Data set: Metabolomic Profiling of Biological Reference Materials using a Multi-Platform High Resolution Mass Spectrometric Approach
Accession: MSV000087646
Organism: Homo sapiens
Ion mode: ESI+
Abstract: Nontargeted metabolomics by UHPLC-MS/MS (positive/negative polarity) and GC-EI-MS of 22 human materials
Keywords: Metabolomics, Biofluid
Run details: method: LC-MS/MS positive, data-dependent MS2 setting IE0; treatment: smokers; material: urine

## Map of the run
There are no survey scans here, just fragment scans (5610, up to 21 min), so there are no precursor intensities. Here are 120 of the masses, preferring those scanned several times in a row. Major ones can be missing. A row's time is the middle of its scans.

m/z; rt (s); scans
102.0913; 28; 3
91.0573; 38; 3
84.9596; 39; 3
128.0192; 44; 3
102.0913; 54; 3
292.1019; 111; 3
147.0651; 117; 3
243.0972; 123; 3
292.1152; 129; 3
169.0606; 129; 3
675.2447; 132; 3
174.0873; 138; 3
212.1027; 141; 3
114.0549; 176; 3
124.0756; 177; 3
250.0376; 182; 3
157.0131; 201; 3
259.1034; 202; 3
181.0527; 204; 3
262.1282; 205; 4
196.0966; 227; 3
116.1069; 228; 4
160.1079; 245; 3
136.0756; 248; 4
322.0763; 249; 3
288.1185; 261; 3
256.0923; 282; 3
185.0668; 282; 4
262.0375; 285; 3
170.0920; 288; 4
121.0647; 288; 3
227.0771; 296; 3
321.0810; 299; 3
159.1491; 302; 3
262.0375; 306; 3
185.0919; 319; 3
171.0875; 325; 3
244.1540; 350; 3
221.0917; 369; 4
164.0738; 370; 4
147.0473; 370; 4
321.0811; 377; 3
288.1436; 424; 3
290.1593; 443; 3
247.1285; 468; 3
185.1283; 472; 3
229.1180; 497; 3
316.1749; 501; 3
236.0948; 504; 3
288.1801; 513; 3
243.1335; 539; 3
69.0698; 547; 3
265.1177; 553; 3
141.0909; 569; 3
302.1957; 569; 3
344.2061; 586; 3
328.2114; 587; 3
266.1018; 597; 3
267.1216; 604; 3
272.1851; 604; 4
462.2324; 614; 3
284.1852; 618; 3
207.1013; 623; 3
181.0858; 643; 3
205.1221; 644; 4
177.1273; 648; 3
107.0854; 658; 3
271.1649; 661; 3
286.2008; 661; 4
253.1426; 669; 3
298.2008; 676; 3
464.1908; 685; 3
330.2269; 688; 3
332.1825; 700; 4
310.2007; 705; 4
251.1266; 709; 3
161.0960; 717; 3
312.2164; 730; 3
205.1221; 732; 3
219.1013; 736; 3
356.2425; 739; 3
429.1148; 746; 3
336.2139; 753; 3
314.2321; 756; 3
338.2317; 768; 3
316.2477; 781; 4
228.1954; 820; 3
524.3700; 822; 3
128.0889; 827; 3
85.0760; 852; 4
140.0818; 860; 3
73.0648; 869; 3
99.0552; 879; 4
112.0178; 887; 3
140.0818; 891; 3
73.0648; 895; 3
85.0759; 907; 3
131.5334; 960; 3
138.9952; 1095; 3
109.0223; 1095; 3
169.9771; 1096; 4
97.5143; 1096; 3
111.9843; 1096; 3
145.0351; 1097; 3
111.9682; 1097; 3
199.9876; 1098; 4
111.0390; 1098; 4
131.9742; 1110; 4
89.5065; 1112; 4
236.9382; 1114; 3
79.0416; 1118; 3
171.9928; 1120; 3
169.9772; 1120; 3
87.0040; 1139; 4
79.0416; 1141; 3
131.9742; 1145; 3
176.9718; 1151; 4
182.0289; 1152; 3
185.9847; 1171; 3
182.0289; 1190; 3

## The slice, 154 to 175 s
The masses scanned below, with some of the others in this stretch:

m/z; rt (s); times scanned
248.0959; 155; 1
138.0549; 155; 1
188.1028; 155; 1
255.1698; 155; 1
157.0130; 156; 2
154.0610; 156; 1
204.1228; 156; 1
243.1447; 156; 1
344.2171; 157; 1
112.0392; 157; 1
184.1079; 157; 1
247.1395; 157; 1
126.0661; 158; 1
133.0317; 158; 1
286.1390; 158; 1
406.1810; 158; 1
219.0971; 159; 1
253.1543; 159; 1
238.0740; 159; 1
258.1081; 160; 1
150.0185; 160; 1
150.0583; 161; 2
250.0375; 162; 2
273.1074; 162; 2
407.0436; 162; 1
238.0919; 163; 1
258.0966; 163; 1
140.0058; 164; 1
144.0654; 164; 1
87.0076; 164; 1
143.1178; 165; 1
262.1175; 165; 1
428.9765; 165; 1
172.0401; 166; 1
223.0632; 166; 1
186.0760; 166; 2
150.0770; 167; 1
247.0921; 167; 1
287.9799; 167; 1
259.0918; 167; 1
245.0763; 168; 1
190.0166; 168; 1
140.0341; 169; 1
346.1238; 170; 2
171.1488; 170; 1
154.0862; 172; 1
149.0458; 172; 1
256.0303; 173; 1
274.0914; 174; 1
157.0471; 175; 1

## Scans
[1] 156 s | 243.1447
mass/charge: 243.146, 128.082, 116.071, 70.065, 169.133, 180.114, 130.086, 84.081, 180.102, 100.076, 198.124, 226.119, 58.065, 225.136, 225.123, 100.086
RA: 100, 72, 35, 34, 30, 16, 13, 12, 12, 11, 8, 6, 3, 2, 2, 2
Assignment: Likely formula C10H18N4O3 ([M+H]+, ion C10H19N4O3+). Likely class: Carboxylic acids and derivatives.
Chance of each structure for C10H18N4O3 [M+H]+: NC(CCCNc1ncc(CCO)[nH]1)C(=O)O (in silico): 11% | Cc1c(O)nc(NCCCC(N)C(=O)O)n1C: 3% | none of these: 86%
Fragment ions: 243.146 = C10H19N4O3+ (precursor) | 226.119 = C10H16N3O3+ loss of NH3 | 198.124 = C9H16N3O2+ loss of CH3NO | 180.114 = C9H14N3O+ loss of CH5NO2 | 169.133 = C9H17N2O+ loss of CH2N2O2 | 128.082 = C5H10N3O+ | 116.071 = C5H10NO2+ | 100.076 = C5H10NO+ | 84.081 = C5H10N+ | 70.065 = C4H8N+ | 58.065 = C3H8N+

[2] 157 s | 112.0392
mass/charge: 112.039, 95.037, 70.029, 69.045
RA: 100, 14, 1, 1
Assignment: Composition C5H6NO2+; not identified further.
Chance of each structure for C5H5NO2 [M+H]+: 1-oxidopyridin-1-ium-3-ol, [O-][n+]1cccc(O)c1: 14% | [O-][n+]1ccc(O)cc1 (in silico): 5% | N-pyran-4-ylidenehydroxylamine, ON=c1ccocc1: 5% | none of these: 76%
Fragment ions: 112.039 = C5H6NO2+ (precursor) | 95.037 = C5H5NO+• | 70.029 = C3H4NO+ loss of C2H2O

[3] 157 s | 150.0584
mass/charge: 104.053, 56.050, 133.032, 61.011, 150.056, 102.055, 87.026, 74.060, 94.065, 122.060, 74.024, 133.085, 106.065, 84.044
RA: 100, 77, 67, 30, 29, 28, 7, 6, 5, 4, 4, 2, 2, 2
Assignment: Putatively Methionine (C5H11NO2S, [M+H]+): CSCCC(N)C(=O)O.
Fragment ions: 133.032 = C5H9O2S+ loss of NH3 | 104.053 = C4H10NS+ loss of CH2O2 | 102.055 = C4H8NO2+ loss of CH4S | 87.026 = C4H7S+ loss of CH5NO2 | 84.044 = C4H6NO+ | 74.060 = C3H8NO+ loss of C2H4OS | 74.024 = C2H4NO2+ loss of C3H8S | 61.011 = C2H5S+ loss of C3H7NO2 | 56.050 = C3H6N+ loss of C2H6O2S

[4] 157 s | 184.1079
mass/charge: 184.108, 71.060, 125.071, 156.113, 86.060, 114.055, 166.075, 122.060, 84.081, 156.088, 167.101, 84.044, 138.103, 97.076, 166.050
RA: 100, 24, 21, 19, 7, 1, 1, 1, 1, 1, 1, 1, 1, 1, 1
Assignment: Likely formula C8H13N3O2 ([M+H]+, ion C8H14N3O2+).
Fragment ions: 184.108 = C8H14N3O2+ (precursor) | 156.113 = C7H14N3O+ loss of CO | 125.071 = C6H9N2O+ loss of C2H5NO | 114.055 = C5H8NO2+ loss of C3H6N2 | 86.060 = C4H8NO+ loss of C4H6N2O | 71.060 = C3H7N2+

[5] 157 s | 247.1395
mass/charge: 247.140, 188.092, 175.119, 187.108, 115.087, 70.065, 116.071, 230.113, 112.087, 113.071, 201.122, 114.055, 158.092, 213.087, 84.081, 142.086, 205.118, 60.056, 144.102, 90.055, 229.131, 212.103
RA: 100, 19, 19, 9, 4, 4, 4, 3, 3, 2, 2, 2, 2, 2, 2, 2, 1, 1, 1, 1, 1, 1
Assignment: Level 3: related to the [M+H]+ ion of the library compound, CCC(=O)NC(CCCN=C(N)N)C(=O)O, with +O (+15.9949 Da). So [M+H]+ of C9H18N4O4. Suggests an extra oxygen (hydroxylated or oxidized form). The link is tentative.
Fragment ions: 247.140 = C9H19N4O4+ (precursor) | 230.113 = C9H16N3O4+ loss of NH3 | 212.103 = C9H14N3O3+ loss of H2O + NH3 | 205.118 = C8H17N2O4+ loss of CH2N2 | 188.092 = C8H14NO4+ loss of CH5N3 | 187.108 = C8H15N2O3+ loss of CH4N2O | 175.119 = C6H15N4O2+ loss of C3H4O2 | 158.092 = C6H12N3O2+ loss of C3H7NO2 | 144.102 = C7H14NO2+ | 142.086 = C7H12NO2+ | 116.071 = C5H10NO2+ | 115.087 = C5H11N2O+ | 113.071 = C5H9N2O+ | 112.087 = C5H10N3+ | 90.055 = C3H8NO2+ | 70.065 = C4H8N+

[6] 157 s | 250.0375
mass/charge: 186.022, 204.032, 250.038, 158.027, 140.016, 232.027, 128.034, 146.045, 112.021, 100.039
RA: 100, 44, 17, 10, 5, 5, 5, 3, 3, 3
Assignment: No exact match. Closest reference: a known compound, O=C(O)CCC(NC(CS)C(=O)O)C(=O)O ([M+H]+ 252.0536), shifted by -2.0157 (-H2). Likely C8H11NO6S, observed as [M+H]+. Reads as two fewer hydrogens (one more ring or double bond). The scaffold is a hypothesis.
Fragment ions: 250.038 = C8H12NO6S+ (precursor) | 232.027 = C8H10NO5S+ loss of H2O | 204.032 = C7H10NO4S+ loss of CH2O2 | 186.022 = C7H8NO3S+ loss of CH2O2 + H2O | 158.027 = C6H8NO2S+ loss of C2H4O4 | 146.045 = C5H8NO4+ | 140.016 = C6H6NOS+ | 128.034 = C5H6NO3+ | 112.021 = C5H6NS+ | 100.039 = C4H6NO2+

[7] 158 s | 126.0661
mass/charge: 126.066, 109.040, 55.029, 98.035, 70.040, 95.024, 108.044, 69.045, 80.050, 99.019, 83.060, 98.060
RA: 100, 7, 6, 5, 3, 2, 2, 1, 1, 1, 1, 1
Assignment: Composition C5H8N3O+; not identified further. Likely class: Diazines.
Fragment ions: 126.066 = C5H8N3O+ (precursor) | 109.040 = C5H5N2O+ loss of NH3 | 98.035 = C3H4N3O+ loss of C2H4 | 95.024 = C4H3N2O+ loss of CH5N | 83.060 = C4H7N2+ loss of HNCO | 69.045 = C3H5N2+ loss of C2H3NO | 55.029 = C2H3N2+ loss of C3H5NO

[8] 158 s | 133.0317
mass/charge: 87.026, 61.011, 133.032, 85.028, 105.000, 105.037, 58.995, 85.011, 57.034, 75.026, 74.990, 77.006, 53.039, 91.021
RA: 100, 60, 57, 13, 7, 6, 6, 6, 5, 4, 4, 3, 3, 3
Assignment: Comes out with scan 3, and together they fit one molecule, C5H11NO2S, as [M+H]+ there and [M+H-NH3]+ here. That would make the ion C5H9O2S+.
Fragment ions: 133.032 = C5H9O2S+ (precursor) | 105.037 = C4H9OS+ loss of CO | 105.000 = C3H5O2S+ loss of C2H4 | 87.026 = C4H7S+ loss of CH2O2 | 85.028 = C4H5O2+ loss of CH4S | 85.011 = C4H5S+ loss of CH4O2 | 75.026 = C3H7S+ loss of C2H2O2 | 61.011 = C2H5S+ loss of C3H4O2 | 58.995 = C2H3S+ loss of C3H6O2 | 57.034 = C3H5O+ loss of C2H4OS

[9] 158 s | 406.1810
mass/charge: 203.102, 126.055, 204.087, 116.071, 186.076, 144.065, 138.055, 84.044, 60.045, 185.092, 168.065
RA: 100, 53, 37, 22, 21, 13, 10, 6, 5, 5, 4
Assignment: Likely formula C16H27N3O9 ([M+H]+, ion C16H28N3O9+). Likely class: Organooxygen compounds.
Chance of each structure for C16H27N3O9 [M+H]+: CC(=O)NC1C(OCC(N)C(=O)N2CCCC2C(=O)O)OC(CO)C(O)C1O (in silico): 21% | none of these: 79%
Fragment ions: 204.087 = C8H14NO5+ | 203.102 = C8H15N2O4+ | 186.076 = C8H12NO4+ | 185.092 = C8H13N2O3+ | 168.065 = C8H10NO3+ | 144.065 = C6H10NO3+ | 138.055 = C7H8NO2+ | 126.055 = C6H8NO2+ | 116.071 = C5H10NO2+ | 84.044 = C4H6NO+ | 60.045 = C2H6NO+

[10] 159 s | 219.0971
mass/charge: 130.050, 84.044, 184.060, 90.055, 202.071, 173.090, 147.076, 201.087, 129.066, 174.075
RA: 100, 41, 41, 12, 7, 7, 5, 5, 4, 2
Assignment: Likely formula C8H14N2O5 ([M+H]+, ion C8H15N2O5+).
Chance of each structure for C8H14N2O5 [M+H]+: N-lactoylglutamine, CC(O)C(=O)NC(CCC(N)=O)C(=O)O: 49% | none of these: 51%
Fragment ions: 202.071 = C8H12NO5+ loss of NH3 | 201.087 = C8H13N2O4+ loss of H2O | 184.060 = C8H10NO4+ loss of H2O + NH3 | 147.076 = C5H11N2O3+ loss of C3H4O2 | 130.050 = C5H8NO3+ loss of C3H7NO2 | 90.055 = C3H8NO2+ | 84.044 = C4H6NO+

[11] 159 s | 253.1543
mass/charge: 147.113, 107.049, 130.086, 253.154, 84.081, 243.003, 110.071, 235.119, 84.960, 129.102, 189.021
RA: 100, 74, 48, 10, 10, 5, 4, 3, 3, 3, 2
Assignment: Likely formula C13H20N2O3 ([M+H]+, ion C13H21N2O3+).
Chance of each structure for C13H20N2O3 [M+H]+: 2-amino-6-[(2-hydroxyphenyl)methylamino]hexanoic acid, NC(CCCCNCc1ccccc1O)C(=O)O: 36% | 6-amino-2-[(2-hydroxyphenyl)methylamino]hexanoic acid, NCCCCC(NCc1ccccc1O)C(=O)O: 8% | NC(CCCCNCc1ccc(O)cc1)C(=O)O (in silico): 5% | none of these: 51%
Fragment ions: 253.154 = C13H21N2O3+ (precursor) | 147.113 = C6H15N2O2+ | 130.086 = C6H12NO2+ | 107.049 = C7H7O+ | 84.081 = C5H10N+

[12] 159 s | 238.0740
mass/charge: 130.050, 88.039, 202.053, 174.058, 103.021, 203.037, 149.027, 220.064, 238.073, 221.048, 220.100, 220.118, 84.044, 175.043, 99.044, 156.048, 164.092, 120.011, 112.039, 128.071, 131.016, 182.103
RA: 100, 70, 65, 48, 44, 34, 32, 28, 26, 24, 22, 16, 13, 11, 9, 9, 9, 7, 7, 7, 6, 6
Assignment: Likely formula C8H15NO5S ([M+H]+, ion C8H16NO5S+).
Fragment ions: 238.073 = C8H16NO5S+ (precursor) | 221.048 = C8H13O5S+ loss of NH3 | 220.064 = C8H14NO4S+ loss of H2O | 203.037 = C8H11O4S+ loss of H2O + NH3 | 202.053 = C8H12NO3S+ loss of 2 H2O | 175.043 = C7H11O3S+ loss of CH5NO2 | 174.058 = C7H12NO2S+ loss of CH2O2 + H2O | 164.092 = C6H14NO4+ loss of C2H2OS | 156.048 = C7H10NOS+ | 149.027 = C5H9O3S+ loss of C3H7NO2 | 131.016 = C5H7O2S+ | 130.050 = C5H8NO3+ | 128.071 = C6H10NO2+ | 120.011 = C3H6NO2S+ | 112.039 = C5H6NO2+ | 103.021 = C4H7OS+ | 99.044 = C5H7O2+ | 88.039 = C3H6NO2+ | 84.044 = C4H6NO+

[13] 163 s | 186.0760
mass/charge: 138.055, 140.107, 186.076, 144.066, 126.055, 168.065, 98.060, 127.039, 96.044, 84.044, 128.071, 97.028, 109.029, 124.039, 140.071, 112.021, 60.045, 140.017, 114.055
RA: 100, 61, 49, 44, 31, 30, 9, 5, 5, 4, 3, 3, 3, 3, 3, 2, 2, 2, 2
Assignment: Composition C8H12NO4+; not identified further.
Fragment ions: 186.076 = C8H12NO4+ (precursor) | 168.065 = C8H10NO3+ loss of H2O | 144.066 = C6H10NO3+ loss of C2H2O | 138.055 = C7H8NO2+ loss of CH4O2 | 127.039 = C6H7O3+ loss of C2H5NO | 126.055 = C6H8NO2+ loss of C2H4O2 | 98.060 = C5H8NO+ loss of C3H4O3 | 96.044 = C5H6NO+ loss of C3H6O3

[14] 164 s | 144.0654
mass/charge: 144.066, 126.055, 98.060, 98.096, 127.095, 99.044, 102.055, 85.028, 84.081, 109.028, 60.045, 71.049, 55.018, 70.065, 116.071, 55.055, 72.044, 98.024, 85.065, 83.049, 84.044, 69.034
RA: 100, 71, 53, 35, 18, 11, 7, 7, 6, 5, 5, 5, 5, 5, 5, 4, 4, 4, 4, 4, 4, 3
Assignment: Composition C6H10NO3+; not identified further.
Fragment ions: 144.066 = C6H10NO3+ (precursor) | 126.055 = C6H8NO2+ loss of H2O | 116.071 = C5H10NO2+ loss of CO | 109.028 = C6H5O2+ loss of H2O + NH3 | 102.055 = C4H8NO2+ loss of C2H2O | 99.044 = C5H7O2+ loss of CH3NO | 98.060 = C5H8NO+ loss of CH2O2 | 98.024 = C4H4NO2+ loss of C2H6O | 85.065 = C5H9O+ loss of CHNO2 | 85.028 = C4H5O2+ loss of C2H5NO | 84.044 = C4H6NO+ loss of C2H4O2 | 83.049 = C5H7O+ loss of CH3NO2 | 72.044 = C3H6NO+ loss of C3H4O2 | 71.049 = C4H7O+ loss of C2H3NO2 | 70.065 = C4H8N+ loss of C2H2O3 | 69.034 = C4H5O+ loss of C2H5NO2 | 60.045 = C2H6NO+ loss of C4H4O2 | 55.055 = C4H7+ loss of C2H3NO3 | 55.018 = C3H3O+ loss of C3H7NO2

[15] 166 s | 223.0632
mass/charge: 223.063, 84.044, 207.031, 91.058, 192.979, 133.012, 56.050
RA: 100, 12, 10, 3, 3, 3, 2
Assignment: Reads as metal adduct ion. A better scan would help confirm this.

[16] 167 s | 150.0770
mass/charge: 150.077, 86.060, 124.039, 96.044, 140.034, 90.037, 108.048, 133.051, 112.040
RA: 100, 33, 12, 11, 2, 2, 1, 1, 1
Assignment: Best ion formula, uncertain: C6H8N5+. A better scan would help confirm this.

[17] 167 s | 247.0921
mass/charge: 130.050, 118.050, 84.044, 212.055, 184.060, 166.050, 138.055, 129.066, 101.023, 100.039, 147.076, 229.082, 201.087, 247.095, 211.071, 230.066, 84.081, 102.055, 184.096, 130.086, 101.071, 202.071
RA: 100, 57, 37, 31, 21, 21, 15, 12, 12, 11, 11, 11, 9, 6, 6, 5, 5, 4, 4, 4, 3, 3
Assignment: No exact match. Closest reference: .gamma.-Glutamyl-L-glutamic Acid, NC(CCC(=O)NC(CCC(=O)O)C(=O)O)C(=O)O ([M+H]+ 277.1030), shifted by -30.0106 (-CH2O). Likely C9H14N2O6, observed as [M+H]+. The link is tentative.
Fragment ions: 247.095 = C9H15N2O6+ (precursor) | 230.066 = C9H12NO6+ loss of NH3 | 229.082 = C9H13N2O5+ loss of H2O | 212.055 = C9H10NO5+ loss of H2O + NH3 | 211.071 = C9H11N2O4+ loss of 2 H2O | 184.060 = C8H10NO4+ loss of CH5NO2 | 166.050 = C8H8NO3+ | 147.076 = C5H11N2O3+ | 138.055 = C7H8NO2+ | 130.086 = C6H12NO2+ | 130.050 = C5H8NO3+ | 118.050 = C4H8NO3+ | 102.055 = C4H8NO2+ | 101.023 = C4H5O3+ | 100.039 = C4H6NO2+ | 84.081 = C5H10N+ | 84.044 = C4H6NO+

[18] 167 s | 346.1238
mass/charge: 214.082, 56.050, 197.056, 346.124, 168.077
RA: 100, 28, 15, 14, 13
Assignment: [M+H]+ of C13H19N3O8; best candidate, uncertain: 3-(3-amino-3-carboxypropyl)uridine, NC(CCn1c(=O)ccn(C2OC(CO)C(O)C2O)c1=O)C(=O)O.
Chance of each structure for C13H19N3O8 [M+H]+: 3-(3-amino-3-carboxypropyl)uridine, NC(CCn1c(=O)ccn(C2OC(CO)C(O)C2O)c1=O)C(=O)O: 66% | none of these: 34%
Fragment ions: 346.124 = C13H20N3O8+ (precursor) | 214.082 = C8H12N3O4+ | 197.056 = C8H9N2O4+ | 168.077 = C7H10N3O2+ | 56.050 = C3H6N+

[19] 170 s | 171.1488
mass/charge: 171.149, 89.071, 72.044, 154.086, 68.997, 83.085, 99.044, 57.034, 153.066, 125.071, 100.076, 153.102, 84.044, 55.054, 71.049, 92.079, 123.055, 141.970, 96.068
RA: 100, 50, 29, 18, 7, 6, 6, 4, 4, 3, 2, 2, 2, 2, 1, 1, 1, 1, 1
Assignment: Likely formula C9H18N2O ([M+H]+, ion C9H19N2O+).
Chance of each structure for C9H18N2O [M+H]+: 3-Cyclohexyl-1,1-dimethylurea, CN(C)C(=O)NC1CCCCC1: 30% | none of these: 70%
Fragment ions: 171.149 = C9H19N2O+ (precursor) | 100.076 = C5H10NO+ loss of C4H9N | 89.071 = C3H9N2O+ loss of C6H10 | 84.044 = C4H6NO+ loss of C5H13N | 83.085 = C6H11+ loss of C3H8N2O | 72.044 = C3H6NO+ loss of C6H13N | 57.034 = C3H5O+

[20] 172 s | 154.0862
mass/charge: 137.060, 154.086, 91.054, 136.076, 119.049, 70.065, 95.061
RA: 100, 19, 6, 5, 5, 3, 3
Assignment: Composition C8H12NO2+; not identified further.
Fragment ions: 154.086 = C8H12NO2+ (precursor) | 137.060 = C8H9O2+ loss of NH3 | 136.076 = C8H10NO+ loss of H2O | 119.049 = C8H7O+ loss of H2O + NH3 | 91.054 = C7H7+ loss of CH5NO2

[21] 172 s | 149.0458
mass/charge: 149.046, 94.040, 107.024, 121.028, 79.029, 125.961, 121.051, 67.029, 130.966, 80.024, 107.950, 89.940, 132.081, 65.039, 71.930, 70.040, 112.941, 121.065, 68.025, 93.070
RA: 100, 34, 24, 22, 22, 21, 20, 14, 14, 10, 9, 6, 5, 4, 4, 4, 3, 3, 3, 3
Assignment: Best ion formula, uncertain: C5H10NO2S+. What was isolated is the M+1 isotope of that ion.

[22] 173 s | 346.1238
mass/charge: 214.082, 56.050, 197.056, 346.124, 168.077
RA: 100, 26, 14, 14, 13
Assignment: [M+H]+ of C13H19N3O8; best candidate, uncertain: 3-(3-amino-3-carboxypropyl)uridine, NC(CCn1c(=O)ccn(C2OC(CO)C(O)C2O)c1=O)C(=O)O.
Chance of each structure for C13H19N3O8 [M+H]+: 3-(3-amino-3-carboxypropyl)uridine, NC(CCn1c(=O)ccn(C2OC(CO)C(O)C2O)c1=O)C(=O)O: 66% | none of these: 34%
Fragment ions: 346.124 = C13H20N3O8+ (precursor) | 214.082 = C8H12N3O4+ | 197.056 = C8H9N2O4+ | 168.077 = C7H10N3O2+ | 56.050 = C3H6N+

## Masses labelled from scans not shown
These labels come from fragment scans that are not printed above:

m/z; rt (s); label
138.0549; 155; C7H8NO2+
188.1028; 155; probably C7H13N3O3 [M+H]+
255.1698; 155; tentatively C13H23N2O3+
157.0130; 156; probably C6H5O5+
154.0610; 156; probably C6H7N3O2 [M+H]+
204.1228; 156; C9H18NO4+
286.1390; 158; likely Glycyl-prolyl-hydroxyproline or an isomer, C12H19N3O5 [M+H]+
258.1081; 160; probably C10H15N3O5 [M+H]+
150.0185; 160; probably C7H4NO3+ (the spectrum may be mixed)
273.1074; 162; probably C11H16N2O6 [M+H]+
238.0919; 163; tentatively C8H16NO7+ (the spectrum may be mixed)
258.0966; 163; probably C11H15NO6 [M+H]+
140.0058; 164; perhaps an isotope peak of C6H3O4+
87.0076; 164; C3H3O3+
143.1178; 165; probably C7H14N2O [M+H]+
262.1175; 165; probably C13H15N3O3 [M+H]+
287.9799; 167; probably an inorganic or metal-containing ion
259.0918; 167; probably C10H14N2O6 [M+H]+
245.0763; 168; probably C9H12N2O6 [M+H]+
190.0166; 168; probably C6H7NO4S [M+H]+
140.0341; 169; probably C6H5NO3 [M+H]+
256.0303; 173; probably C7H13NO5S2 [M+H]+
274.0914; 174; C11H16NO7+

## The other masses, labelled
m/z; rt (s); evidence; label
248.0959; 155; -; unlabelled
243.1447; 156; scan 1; probably C10H18N4O3 [M+H]+
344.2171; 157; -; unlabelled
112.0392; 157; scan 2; C5H6NO2+
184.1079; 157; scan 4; probably C8H13N3O2 [M+H]+
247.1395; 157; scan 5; probably C9H18N4O4 [M+H]+
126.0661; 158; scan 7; C5H8N3O+
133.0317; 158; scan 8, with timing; probably [M+H-NH3]+ of the molecule that gives 150.0583 (putatively Methionine)
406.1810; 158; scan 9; probably C16H27N3O9 [M+H]+
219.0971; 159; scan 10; probably C8H14N2O5 [M+H]+
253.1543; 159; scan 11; probably C13H20N2O3 [M+H]+
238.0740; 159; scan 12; probably C8H15NO5S [M+H]+
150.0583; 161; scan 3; putatively Methionine, C5H11NO2S [M+H]+
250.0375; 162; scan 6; probably C8H11NO6S [M+H]+
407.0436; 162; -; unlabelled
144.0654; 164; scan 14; C6H10NO3+
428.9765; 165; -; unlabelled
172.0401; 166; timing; probably [M+Na]+ of the molecule that gives 150.0583 (putatively Methionine)
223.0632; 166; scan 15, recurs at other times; probably a metal adduct ion (perhaps background, or a peak's tail)
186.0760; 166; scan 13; C8H12NO4+
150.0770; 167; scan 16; tentatively C6H8N5+
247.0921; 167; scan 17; probably C9H14N2O6 [M+H]+
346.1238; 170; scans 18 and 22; tentatively 3-(3-amino-3-carboxypropyl)uridine, C13H19N3O8 [M+H]+
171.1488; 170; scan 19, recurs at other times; probably C9H18N2O [M+H]+ (perhaps background, or a peak's tail)
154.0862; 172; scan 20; C8H12NO2+
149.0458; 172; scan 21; perhaps an isotope peak of C5H10NO2S+
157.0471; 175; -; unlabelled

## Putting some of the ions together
- At 161 s, 3 masses probably come from one molecule, putatively Methionine (C5H11NO2S): 150.0583 [M+H]+, 172.0401 [M+Na]+ and 133.0317 [M+H-NH3]+.